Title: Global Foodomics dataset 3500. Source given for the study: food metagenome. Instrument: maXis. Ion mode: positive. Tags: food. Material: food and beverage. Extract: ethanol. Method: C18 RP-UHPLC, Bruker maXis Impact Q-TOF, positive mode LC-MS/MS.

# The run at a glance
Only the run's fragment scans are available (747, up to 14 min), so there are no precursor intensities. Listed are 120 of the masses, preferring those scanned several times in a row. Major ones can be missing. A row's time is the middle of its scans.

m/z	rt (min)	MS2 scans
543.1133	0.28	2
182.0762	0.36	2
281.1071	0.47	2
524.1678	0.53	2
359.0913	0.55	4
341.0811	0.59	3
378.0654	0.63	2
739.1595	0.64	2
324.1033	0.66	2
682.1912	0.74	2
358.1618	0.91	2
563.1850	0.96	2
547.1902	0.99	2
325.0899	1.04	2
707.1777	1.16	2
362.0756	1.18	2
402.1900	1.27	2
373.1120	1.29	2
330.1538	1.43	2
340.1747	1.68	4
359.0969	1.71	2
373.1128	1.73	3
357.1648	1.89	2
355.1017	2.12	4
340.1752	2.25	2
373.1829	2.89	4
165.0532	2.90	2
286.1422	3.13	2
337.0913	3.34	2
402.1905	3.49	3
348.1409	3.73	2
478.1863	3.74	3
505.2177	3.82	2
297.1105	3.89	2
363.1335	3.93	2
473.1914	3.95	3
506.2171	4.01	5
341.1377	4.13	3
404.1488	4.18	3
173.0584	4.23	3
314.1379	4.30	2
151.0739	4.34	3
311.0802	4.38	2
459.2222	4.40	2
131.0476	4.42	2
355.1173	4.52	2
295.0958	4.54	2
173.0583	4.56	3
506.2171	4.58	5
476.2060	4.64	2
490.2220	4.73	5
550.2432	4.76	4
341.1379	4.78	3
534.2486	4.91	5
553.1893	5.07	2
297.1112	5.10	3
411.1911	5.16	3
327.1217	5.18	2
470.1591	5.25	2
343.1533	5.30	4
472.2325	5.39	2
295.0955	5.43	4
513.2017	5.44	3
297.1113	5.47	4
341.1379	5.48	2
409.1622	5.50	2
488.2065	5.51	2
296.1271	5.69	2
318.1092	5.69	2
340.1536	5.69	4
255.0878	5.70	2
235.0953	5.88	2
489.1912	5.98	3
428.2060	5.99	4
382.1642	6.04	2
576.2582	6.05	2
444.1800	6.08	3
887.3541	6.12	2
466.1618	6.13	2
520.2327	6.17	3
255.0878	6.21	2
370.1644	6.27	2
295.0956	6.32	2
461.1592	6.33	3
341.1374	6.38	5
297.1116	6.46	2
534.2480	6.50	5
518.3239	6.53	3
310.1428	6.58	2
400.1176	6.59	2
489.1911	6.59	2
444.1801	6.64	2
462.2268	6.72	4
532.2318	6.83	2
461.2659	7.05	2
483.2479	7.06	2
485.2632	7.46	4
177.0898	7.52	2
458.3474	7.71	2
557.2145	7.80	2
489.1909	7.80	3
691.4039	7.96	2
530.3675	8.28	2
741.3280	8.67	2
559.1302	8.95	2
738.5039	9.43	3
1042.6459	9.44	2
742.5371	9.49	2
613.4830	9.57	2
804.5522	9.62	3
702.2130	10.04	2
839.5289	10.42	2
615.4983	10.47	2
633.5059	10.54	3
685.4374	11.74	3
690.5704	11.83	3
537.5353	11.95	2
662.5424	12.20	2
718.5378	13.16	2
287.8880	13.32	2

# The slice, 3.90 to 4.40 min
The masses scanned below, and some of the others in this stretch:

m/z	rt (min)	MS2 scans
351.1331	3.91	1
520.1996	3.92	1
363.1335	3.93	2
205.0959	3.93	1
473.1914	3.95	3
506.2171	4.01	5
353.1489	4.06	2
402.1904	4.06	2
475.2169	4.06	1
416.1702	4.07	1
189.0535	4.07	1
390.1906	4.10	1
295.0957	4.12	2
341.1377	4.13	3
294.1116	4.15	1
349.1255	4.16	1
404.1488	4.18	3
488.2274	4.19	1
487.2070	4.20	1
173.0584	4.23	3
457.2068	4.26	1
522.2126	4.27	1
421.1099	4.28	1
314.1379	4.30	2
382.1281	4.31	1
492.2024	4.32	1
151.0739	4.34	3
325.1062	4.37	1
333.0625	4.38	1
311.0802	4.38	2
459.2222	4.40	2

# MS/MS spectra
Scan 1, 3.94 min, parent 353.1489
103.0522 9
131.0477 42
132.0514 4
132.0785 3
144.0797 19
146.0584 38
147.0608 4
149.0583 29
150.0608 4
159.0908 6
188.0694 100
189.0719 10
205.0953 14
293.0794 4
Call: Ion formula C20H21N2O4+; adduct and structure open. (p = 1.00).
Peak formulas, by exact mass:
  103.0522: C8H7+
  144.0797: C10H10N+
  146.0584: C9H8NO+
  149.0583: C9H9O2+
  159.0908: C10H11N2+
  188.0694: C11H10NO2+
  205.0953: C11H13N2O2+

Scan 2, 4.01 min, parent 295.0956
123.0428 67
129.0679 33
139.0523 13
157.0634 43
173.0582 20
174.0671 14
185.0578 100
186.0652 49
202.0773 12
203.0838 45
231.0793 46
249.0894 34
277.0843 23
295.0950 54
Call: Ion formula C18H15O4+; adduct and structure open. (p = 0.99).
Peak formulas, by exact mass:
  129.0679: C10H9+
  139.0523: C11H7+
  157.0634: C11H9O+
  173.0582: C11H9O2+
  185.0578: C12H9O2+
  203.0838: C16H11+ loss of C2H4O4
  231.0793: C17H11O+ loss of CH2O2 + H2O
  249.0894: C17H13O2+ loss of CH2O2
  277.0843: C18H13O3+ loss of H2O
  295.0950: C18H15O4+ precursor

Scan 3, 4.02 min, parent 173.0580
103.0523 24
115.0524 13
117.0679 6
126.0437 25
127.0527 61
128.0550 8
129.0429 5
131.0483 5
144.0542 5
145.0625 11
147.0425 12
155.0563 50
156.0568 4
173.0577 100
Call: Ion formula C11H9O2+; adduct and structure open. (p = 1.00).
Peak formulas, by exact mass:
  103.0523: C8H7+ loss of C3H2O2
  115.0524: C9H7+ loss of C2H2O2
  117.0679: C9H9+ loss of C2O2
  127.0527: C10H7+ loss of CH2O2
  145.0625: C10H9O+ loss of CO
  147.0425: C9H7O2+ loss of C2H2
  173.0577: C11H9O2+ precursor

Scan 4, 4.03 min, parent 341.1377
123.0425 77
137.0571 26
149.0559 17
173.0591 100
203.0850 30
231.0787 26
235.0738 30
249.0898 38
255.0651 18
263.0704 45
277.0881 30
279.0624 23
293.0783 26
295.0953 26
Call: Tentative composition C20H21O5+. (p = 0.78).
Peak formulas, by exact mass:
  137.0571: C8H9O2+
  173.0591: C11H9O2+
  203.0850: C16H11+
  231.0787: C17H11O+
  235.0738: C16H11O2+
  249.0898: C17H13O2+ loss of C3H8O3
  255.0651: C15H11O4+ loss of C5H10O
  263.0704: C17H11O3+
  279.0624: C17H11O4+
  293.0783: C18H13O4+
  295.0953: C18H15O4+ loss of C2H6O

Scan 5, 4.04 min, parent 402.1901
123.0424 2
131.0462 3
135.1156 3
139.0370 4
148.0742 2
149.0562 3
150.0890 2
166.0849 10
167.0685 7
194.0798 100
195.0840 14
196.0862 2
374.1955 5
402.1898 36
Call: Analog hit: 1,7-bis(3,4-dihydroxyphenyl)heptan-3-one | O=C(CCCCc1ccc(O)c(O)c1)CCc1ccc(O)c(O)c1 | [M+H]+ | delta +71.0371 | +C3H5NO. (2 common, 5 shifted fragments) Likely C22H27NO6, observed as [M+H]+. The link is tentative.
Peak formulas, by exact mass:
  148.0742: C9H10NO+
  166.0849: C9H12NO2+
  194.0798: C10H12NO3+
  402.1898: C22H28NO6+ precursor

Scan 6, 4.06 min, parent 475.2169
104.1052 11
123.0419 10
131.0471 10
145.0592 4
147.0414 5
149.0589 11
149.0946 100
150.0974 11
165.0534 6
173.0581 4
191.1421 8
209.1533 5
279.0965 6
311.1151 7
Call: Tentative composition C22H35O11+. A better scan would help confirm this. (p = 0.83).
Peak formulas, by exact mass:
  147.0414: C9H7O2+
  149.0589: C9H9O2+
  149.0946: C10H13O+
  165.0534: C9H9O3+
  173.0581: C11H9O2+
  191.1421: C13H19O+
  209.1533: C13H21O2+

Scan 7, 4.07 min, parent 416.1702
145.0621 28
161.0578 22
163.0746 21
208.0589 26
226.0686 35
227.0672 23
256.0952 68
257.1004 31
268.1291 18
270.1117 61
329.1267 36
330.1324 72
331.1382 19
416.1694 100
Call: Tentative formulas, best first: C22H26NO7+, score 0.51. Assuming C22H26NO7+: assigned product ions: 330.1324 C18H20NO5+, 270.1117 C16H16NO3+, 268.1291 C17H18NO2+, 256.0952 C15H14NO3+, 227.0672 C14H11O3+, 226.0686 C10H12NO5+, 208.0589 C10H10NO4+, 163.0746 C10H11O2+, 161.0578 C10H9O2+, 145.0621 C10H9O+. Losses from the precursor: C6H10O4 to 270.1117.

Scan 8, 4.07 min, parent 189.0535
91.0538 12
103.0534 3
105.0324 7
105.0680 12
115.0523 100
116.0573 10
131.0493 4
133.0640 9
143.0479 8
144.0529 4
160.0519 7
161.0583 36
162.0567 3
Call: Ion formula C11H9O3+; adduct and structure open. (p = 1.00). Likely class: Naphthalenes.
Peak formulas, by exact mass:
  91.0538: C7H7+ loss of C4H2O3
  105.0324: C7H5O+ loss of C4H4O2
  105.0680: C8H9+ loss of C3O3
  115.0523: C9H7+ loss of C2H2O3
  133.0640: C9H9O+ loss of C2O2
  143.0479: C10H7O+ loss of CH2O2
  161.0583: C10H9O2+ loss of CO

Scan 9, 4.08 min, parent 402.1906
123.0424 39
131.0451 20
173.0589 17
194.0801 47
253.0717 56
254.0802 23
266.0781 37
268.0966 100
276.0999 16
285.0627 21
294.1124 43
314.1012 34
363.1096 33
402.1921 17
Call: Likely formula C22H27NO6 ([M+H]+, ion C22H28NO6+). A better scan would help confirm this. (p = 0.71).
Peak formulas, by exact mass:
  173.0589: C11H9O2+
  194.0801: C10H12NO3+
  254.0802: C15H12NO3+
  268.0966: C16H14NO3+
  314.1012: C17H16NO5+ loss of C5H12O

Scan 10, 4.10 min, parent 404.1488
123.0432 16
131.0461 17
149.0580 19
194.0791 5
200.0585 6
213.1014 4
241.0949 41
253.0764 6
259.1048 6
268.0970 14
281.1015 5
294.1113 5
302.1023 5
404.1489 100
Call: Likely formula C24H21NO5 ([M+H]+, ion C24H22NO5+). A better scan would help confirm this. (p = 0.75).
Peak formulas, by exact mass:
  149.0580: C9H9O2+
  194.0791: C10H12NO3+
  268.0970: C16H14NO3+
  294.1113: C18H16NO3+
  302.1023: C16H16NO5+
  404.1489: C24H22NO5+ precursor

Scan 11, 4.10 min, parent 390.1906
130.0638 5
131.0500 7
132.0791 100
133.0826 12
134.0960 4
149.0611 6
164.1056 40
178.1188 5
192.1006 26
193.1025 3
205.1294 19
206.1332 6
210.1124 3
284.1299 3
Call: Tentative formulas, best first: C18H32NO6S+, score 0.10.

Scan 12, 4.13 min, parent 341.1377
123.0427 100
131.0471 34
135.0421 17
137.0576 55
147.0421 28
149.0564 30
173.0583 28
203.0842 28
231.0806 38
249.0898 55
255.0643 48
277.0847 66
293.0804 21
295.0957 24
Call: Tentative composition C20H21O5+. (p = 0.78).
Peak formulas, by exact mass:
  135.0421: C8H7O2+
  137.0576: C8H9O2+
  147.0421: C9H7O2+
  149.0564: C9H9O2+
  173.0583: C11H9O2+
  203.0842: C16H11+
  231.0806: C17H11O+
  249.0898: C17H13O2+ loss of C3H8O3
  255.0643: C15H11O4+ loss of C5H10O
  277.0847: C18H13O3+
  293.0804: C18H13O4+
  295.0957: C18H15O4+ loss of C2H6O

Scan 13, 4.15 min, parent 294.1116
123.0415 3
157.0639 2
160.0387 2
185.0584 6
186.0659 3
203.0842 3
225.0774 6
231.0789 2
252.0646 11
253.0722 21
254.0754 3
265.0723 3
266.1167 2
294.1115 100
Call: Tentative formulas, best first: C18H16NO3+, score 0.90. The first would be C18H15NO3 as [M+H]+. Assuming C18H16NO3+: assigned product ions: 266.1167 C17H16NO2+, 252.0646 C15H10NO3+, 231.0789 C17H11O+, 203.0842 C16H11+, 185.0584 C12H9O2+, 160.0387 C9H6NO2+, 157.0639 C11H9O+. Losses from the precursor: CO to 266.1167, C3H6 to 252.0646.

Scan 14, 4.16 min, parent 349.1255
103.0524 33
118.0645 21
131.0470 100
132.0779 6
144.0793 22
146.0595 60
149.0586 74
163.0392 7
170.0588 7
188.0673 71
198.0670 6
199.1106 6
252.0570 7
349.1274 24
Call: Likely formula C18H20O7 ([M+H]+, ion C18H21O7+). A better scan would help confirm this. (p = 0.87).
Peak formulas, by exact mass:
  103.0524: C8H7+
  149.0586: C9H9O2+
  199.1106: C14H15O+
  349.1274: C18H21O7+ precursor
Structure candidates for C18H20O7 [M+H]+, most likely first:
  1,2-bis(4-hydroxy-3,5-dimethoxyphenyl)ethanone, COc1cc(CC(=O)c2cc(OC)c(O)c(OC)c2)cc(OC)c1O: 0.28
  COc1cc(OC)c2c(c1)OC(c1cc(O)c(O)c(OC)c1)C(O)C2: 0.04
  Machaerol C, COc1ccc(C2COc3c(cc(O)c(OC)c3O)C2)c(O)c1OC: 0.03
  other: 0.65

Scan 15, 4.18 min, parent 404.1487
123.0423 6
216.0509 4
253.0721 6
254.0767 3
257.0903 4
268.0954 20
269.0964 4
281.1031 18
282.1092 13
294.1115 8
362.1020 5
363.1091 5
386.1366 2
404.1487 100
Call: Likely formula C24H21NO5 ([M+H]+, ion C24H22NO5+). (p = 0.81).
Peak formulas, by exact mass:
  254.0767: C15H12NO3+
  257.0903: C19H13O+
  268.0954: C16H14NO3+
  282.1092: C17H16NO3+
  294.1115: C18H16NO3+
  362.1020: C21H16NO5+ loss of C3H6
  386.1366: C24H20NO4+ loss of H2O
  404.1487: C24H22NO5+ precursor

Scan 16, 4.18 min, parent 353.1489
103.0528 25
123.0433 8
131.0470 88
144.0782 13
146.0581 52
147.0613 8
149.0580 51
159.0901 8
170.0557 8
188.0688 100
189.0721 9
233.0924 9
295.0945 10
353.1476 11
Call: Ion formula C20H21N2O4+; adduct and structure open. (p = 1.00).
Peak formulas, by exact mass:
  103.0528: C8H7+
  144.0782: C10H10N+
  146.0581: C9H8NO+
  149.0580: C9H9O2+
  159.0901: C10H11N2+
  188.0688: C11H10NO2+
  233.0924: C17H13O+
  295.0945: C18H15O4+ loss of C2H6N2
  353.1476: C20H21N2O4+ precursor

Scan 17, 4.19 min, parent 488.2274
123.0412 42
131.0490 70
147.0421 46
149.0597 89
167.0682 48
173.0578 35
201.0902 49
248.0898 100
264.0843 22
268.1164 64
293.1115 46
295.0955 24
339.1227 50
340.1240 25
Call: [M+H]+ of C27H29N5O4; a weak lead is NC(Cc1c[nH]c2ccccc12)C(=O)N1CCCC1C(=O)NC(Cc1c[nH]c2ccccc12)C(=O)O or something close to it. A better scan would help confirm this. (p = 0.52).
Peak formulas, by exact mass:
  147.0421: C9H7O2+
  149.0597: C9H9O2+
  167.0682: C9H11O3+
  173.0578: C11H9O2+
  201.0902: C13H13O2+
  264.0843: C14H10N5O+
  268.1164: C14H14N5O+
  293.1115: C19H17O3+
  339.1227: C21H15N4O+

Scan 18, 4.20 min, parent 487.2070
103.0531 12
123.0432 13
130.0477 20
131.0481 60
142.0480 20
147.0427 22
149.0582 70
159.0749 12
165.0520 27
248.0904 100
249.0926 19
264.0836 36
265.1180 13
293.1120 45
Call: Tentative composition C21H36NaO11+. A better scan would help confirm this. (p = 0.67).
Peak formulas, by exact mass:
  103.0531: C8H7+
  147.0427: C9H7O2+
  149.0582: C9H9O2+
  159.0749: C9H12NaO+
Structure candidates for C21H36O11 [M+Na]+, most likely first:
  C=CC(C)(CCC=C(C)CO)OC1OC(COC2OCC(O)C(O)C2O)C(O)C(O)C1O: 0.21
  C=CC(C)(CCC=C(C)CO)OC1OC(COC2OCC(O)(CO)C2O)C(O)C(O)C1O: 0.04
  CC(C)=CCC(O)C(C)=CCOC1OC(COC2OCC(O)C(O)C2O)C(O)C(O)C1O: 0.03
  other: 0.72

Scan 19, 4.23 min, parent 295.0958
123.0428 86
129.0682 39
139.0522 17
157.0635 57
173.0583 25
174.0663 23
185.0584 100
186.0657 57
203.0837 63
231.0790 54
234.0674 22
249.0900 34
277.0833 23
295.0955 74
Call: Ion formula C18H15O4+; adduct and structure open. (p = 0.99).
Peak formulas, by exact mass:
  129.0682: C10H9+
  139.0522: C11H7+
  157.0635: C11H9O+
  173.0583: C11H9O2+
  185.0584: C12H9O2+
  203.0837: C16H11+ loss of C2H4O4
  231.0790: C17H11O+ loss of CH2O2 + H2O
  249.0900: C17H13O2+ loss of CH2O2
  277.0833: C18H13O3+ loss of H2O
  295.0955: C18H15O4+ precursor

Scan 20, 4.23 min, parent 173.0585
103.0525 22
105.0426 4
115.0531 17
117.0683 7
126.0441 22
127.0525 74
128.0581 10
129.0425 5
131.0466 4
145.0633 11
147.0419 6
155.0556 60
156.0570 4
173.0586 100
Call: Ion formula C11H9O2+; adduct and structure open. (p = 1.00).
Peak formulas, by exact mass:
  103.0525: C8H7+ loss of C3H2O2
  115.0531: C9H7+ loss of C2H2O2
  117.0683: C9H9+ loss of C2O2
  127.0525: C10H7+ loss of CH2O2
  145.0633: C10H9O+ loss of CO
  147.0419: C9H7O2+ loss of C2H2
  173.0586: C11H9O2+ precursor

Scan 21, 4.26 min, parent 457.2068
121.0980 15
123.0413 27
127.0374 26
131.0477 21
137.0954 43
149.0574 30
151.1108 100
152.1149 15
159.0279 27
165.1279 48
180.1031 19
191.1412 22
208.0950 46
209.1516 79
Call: Likely formula C22H32O10 ([M+H]+, ion C22H33O10+). A better scan would help confirm this. (p = 0.80).
Peak formulas, by exact mass:
  121.0980: C9H13+
  127.0374: C6H7O3+
  137.0954: C9H13O+
  149.0574: C9H9O2+
  151.1108: C10H15O+
  159.0279: C6H7O5+
  191.1412: C13H19O+
  209.1516: C13H21O2+
Structure candidates for C22H32O10 [M+H]+, most likely first:
  CC1=CC(=O)CC(C)(C)C1C=CC(C)OC1OC(COC(=O)CC(=O)O)C(O)C(O)C1O (in silico): 0.14
  other: 0.86

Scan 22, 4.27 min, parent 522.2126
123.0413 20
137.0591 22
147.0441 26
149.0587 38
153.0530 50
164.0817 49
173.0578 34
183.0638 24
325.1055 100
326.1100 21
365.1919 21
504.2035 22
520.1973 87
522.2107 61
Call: Tentative formulas, best first: C26H36NO8S+, score 0.36; C20H37NNaO13+, score 0.17.

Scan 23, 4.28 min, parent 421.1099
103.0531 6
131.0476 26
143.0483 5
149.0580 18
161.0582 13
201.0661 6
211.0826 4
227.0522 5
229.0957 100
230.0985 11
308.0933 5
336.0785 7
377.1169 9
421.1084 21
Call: Likely formula C18H22O10 ([M+Na]+, ion C18H22NaO10+). A better scan would help confirm this. (p = 0.83).
Peak formulas, by exact mass:
  103.0531: C8H7+
  143.0483: C10H7O+
  149.0580: C9H9O2+
  161.0582: C10H9O2+
  377.1169: C17H22NaO8+ loss of CO2
  421.1084: C18H22NaO10+ precursor

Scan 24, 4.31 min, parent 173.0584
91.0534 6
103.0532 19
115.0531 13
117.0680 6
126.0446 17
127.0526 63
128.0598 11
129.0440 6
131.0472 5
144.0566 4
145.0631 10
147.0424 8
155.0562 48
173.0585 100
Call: Ion formula C11H9O2+; adduct and structure open. (p = 1.00).
Peak formulas, by exact mass:
  91.0534: C7H7+ loss of C4H2O2
  103.0532: C8H7+ loss of C3H2O2
  115.0531: C9H7+ loss of C2H2O2
  117.0680: C9H9+ loss of C2O2
  127.0526: C10H7+ loss of CH2O2
  145.0631: C10H9O+ loss of CO
  147.0424: C9H7O2+ loss of C2H2
  173.0585: C11H9O2+ precursor

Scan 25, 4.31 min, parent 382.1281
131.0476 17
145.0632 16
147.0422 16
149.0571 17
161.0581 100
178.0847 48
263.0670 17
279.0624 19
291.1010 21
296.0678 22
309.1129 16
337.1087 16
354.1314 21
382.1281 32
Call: Tentative formulas, best first: C18H24NO6S+, score 0.22. Losses from the precursor: CO to 354.1314.

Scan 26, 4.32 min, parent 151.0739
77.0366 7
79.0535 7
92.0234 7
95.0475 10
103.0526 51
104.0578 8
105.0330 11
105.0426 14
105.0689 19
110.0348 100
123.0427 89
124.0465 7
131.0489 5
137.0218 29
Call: Ion formula C9H11O2+; adduct and structure open. (p = 1.00). Likely class: Phenols.
Peak formulas, by exact mass:
  77.0366: C6H5+ loss of C3H6O2
  79.0535: C6H7+ loss of C3H4O2
  95.0475: C6H7O+ loss of C3H4O
  103.0526: C8H7+ loss of CH4O2
  105.0330: C7H5O+ loss of C2H6O
  105.0689: C8H9+ loss of CH2O2

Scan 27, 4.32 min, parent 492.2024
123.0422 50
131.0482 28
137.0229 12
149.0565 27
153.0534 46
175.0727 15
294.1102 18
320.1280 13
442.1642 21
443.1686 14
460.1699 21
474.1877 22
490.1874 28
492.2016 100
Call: Tentative formulas, best first: C25H34NO7S+, score 0.17. Losses from the precursor: H2O to 474.1877, CH4O to 460.1699.

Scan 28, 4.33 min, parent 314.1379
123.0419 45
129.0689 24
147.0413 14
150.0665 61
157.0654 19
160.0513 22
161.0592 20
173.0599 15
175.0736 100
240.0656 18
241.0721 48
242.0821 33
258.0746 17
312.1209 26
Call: Tentative composition C18H20NO4+. (p = 0.83).
Peak formulas, by exact mass:
  129.0689: C10H9+
  147.0413: C9H7O2+
  161.0592: C10H9O2+
  175.0736: C11H11O2+
  240.0656: C14H10NO3+ loss of C4H10O
  258.0746: C14H12NO4+ loss of C4H8

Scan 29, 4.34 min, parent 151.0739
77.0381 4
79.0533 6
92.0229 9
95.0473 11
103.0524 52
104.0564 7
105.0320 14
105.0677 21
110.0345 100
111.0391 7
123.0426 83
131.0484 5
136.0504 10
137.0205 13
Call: Ion formula C9H11O2+; adduct and structure open. (p = 1.00).
Peak formulas, by exact mass:
  77.0381: C6H5+ loss of C3H6O2
  79.0533: C6H7+ loss of C3H4O2
  95.0473: C6H7O+ loss of C3H4O
  103.0524: C8H7+ loss of CH4O2
  105.0320: C7H5O+ loss of C2H6O
  105.0677: C8H9+ loss of CH2O2

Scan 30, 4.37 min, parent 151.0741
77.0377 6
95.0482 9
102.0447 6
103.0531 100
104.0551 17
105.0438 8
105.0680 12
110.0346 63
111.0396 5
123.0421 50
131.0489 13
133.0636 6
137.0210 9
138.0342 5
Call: Ion formula C9H11O2+; adduct and structure open. (p = 1.00).
Peak formulas, by exact mass:
  77.0377: C6H5+ loss of C3H6O2
  95.0482: C6H7O+ loss of C3H4O
  103.0531: C8H7+ loss of CH4O2
  105.0680: C8H9+ loss of CH2O2
  133.0636: C9H9O+ loss of H2O

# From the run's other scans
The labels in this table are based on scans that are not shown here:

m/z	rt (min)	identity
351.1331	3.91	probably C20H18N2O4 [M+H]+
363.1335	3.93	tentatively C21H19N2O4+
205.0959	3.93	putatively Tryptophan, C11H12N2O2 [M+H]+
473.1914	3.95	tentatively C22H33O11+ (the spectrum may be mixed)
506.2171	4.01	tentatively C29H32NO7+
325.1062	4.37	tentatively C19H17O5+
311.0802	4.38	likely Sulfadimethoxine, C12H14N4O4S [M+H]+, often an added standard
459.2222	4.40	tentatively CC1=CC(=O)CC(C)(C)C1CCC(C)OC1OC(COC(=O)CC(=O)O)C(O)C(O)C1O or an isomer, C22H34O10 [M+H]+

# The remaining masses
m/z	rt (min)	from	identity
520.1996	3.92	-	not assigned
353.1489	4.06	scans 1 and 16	C20H21N2O4+
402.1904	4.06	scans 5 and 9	probably C22H27NO6 [M+H]+
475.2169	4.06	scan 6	tentatively C22H35O11+
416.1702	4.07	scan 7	not assigned
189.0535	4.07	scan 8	C11H9O3+
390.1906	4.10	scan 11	not assigned
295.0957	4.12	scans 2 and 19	C18H15O4+
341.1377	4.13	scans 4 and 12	tentatively C20H21O5+
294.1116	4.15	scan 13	not assigned
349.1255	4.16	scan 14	probably C18H20O7 [M+H]+
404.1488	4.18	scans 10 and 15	probably C24H21NO5 [M+H]+
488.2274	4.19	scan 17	tentatively NC(Cc1c[nH]c2ccccc12)C(=O)N1CCCC1C(=O)NC(Cc1c[nH]c2ccccc12)C(=O)O or an isomer, C27H29N5O4 [M+H]+
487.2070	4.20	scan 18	tentatively C21H36NaO11+
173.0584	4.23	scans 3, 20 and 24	C11H9O2+
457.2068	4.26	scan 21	probably C22H32O10 [M+H]+
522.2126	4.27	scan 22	not assigned
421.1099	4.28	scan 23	probably C18H22O10 [M+Na]+
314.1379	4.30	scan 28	tentatively C18H20NO4+
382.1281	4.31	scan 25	not assigned
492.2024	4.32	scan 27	not assigned
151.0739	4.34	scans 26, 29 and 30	C9H11O2+
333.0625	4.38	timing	probably [M+Na]+ of the molecule that gives 311.0802 (likely Sulfadimethoxine), often an added standard

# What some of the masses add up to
- At 4.38 min, 2 masses probably come from one molecule, likely Sulfadimethoxine (C12H14N4O4S), often an added standard: 311.0802 [M+H]+ and 333.0625 [M+Na]+.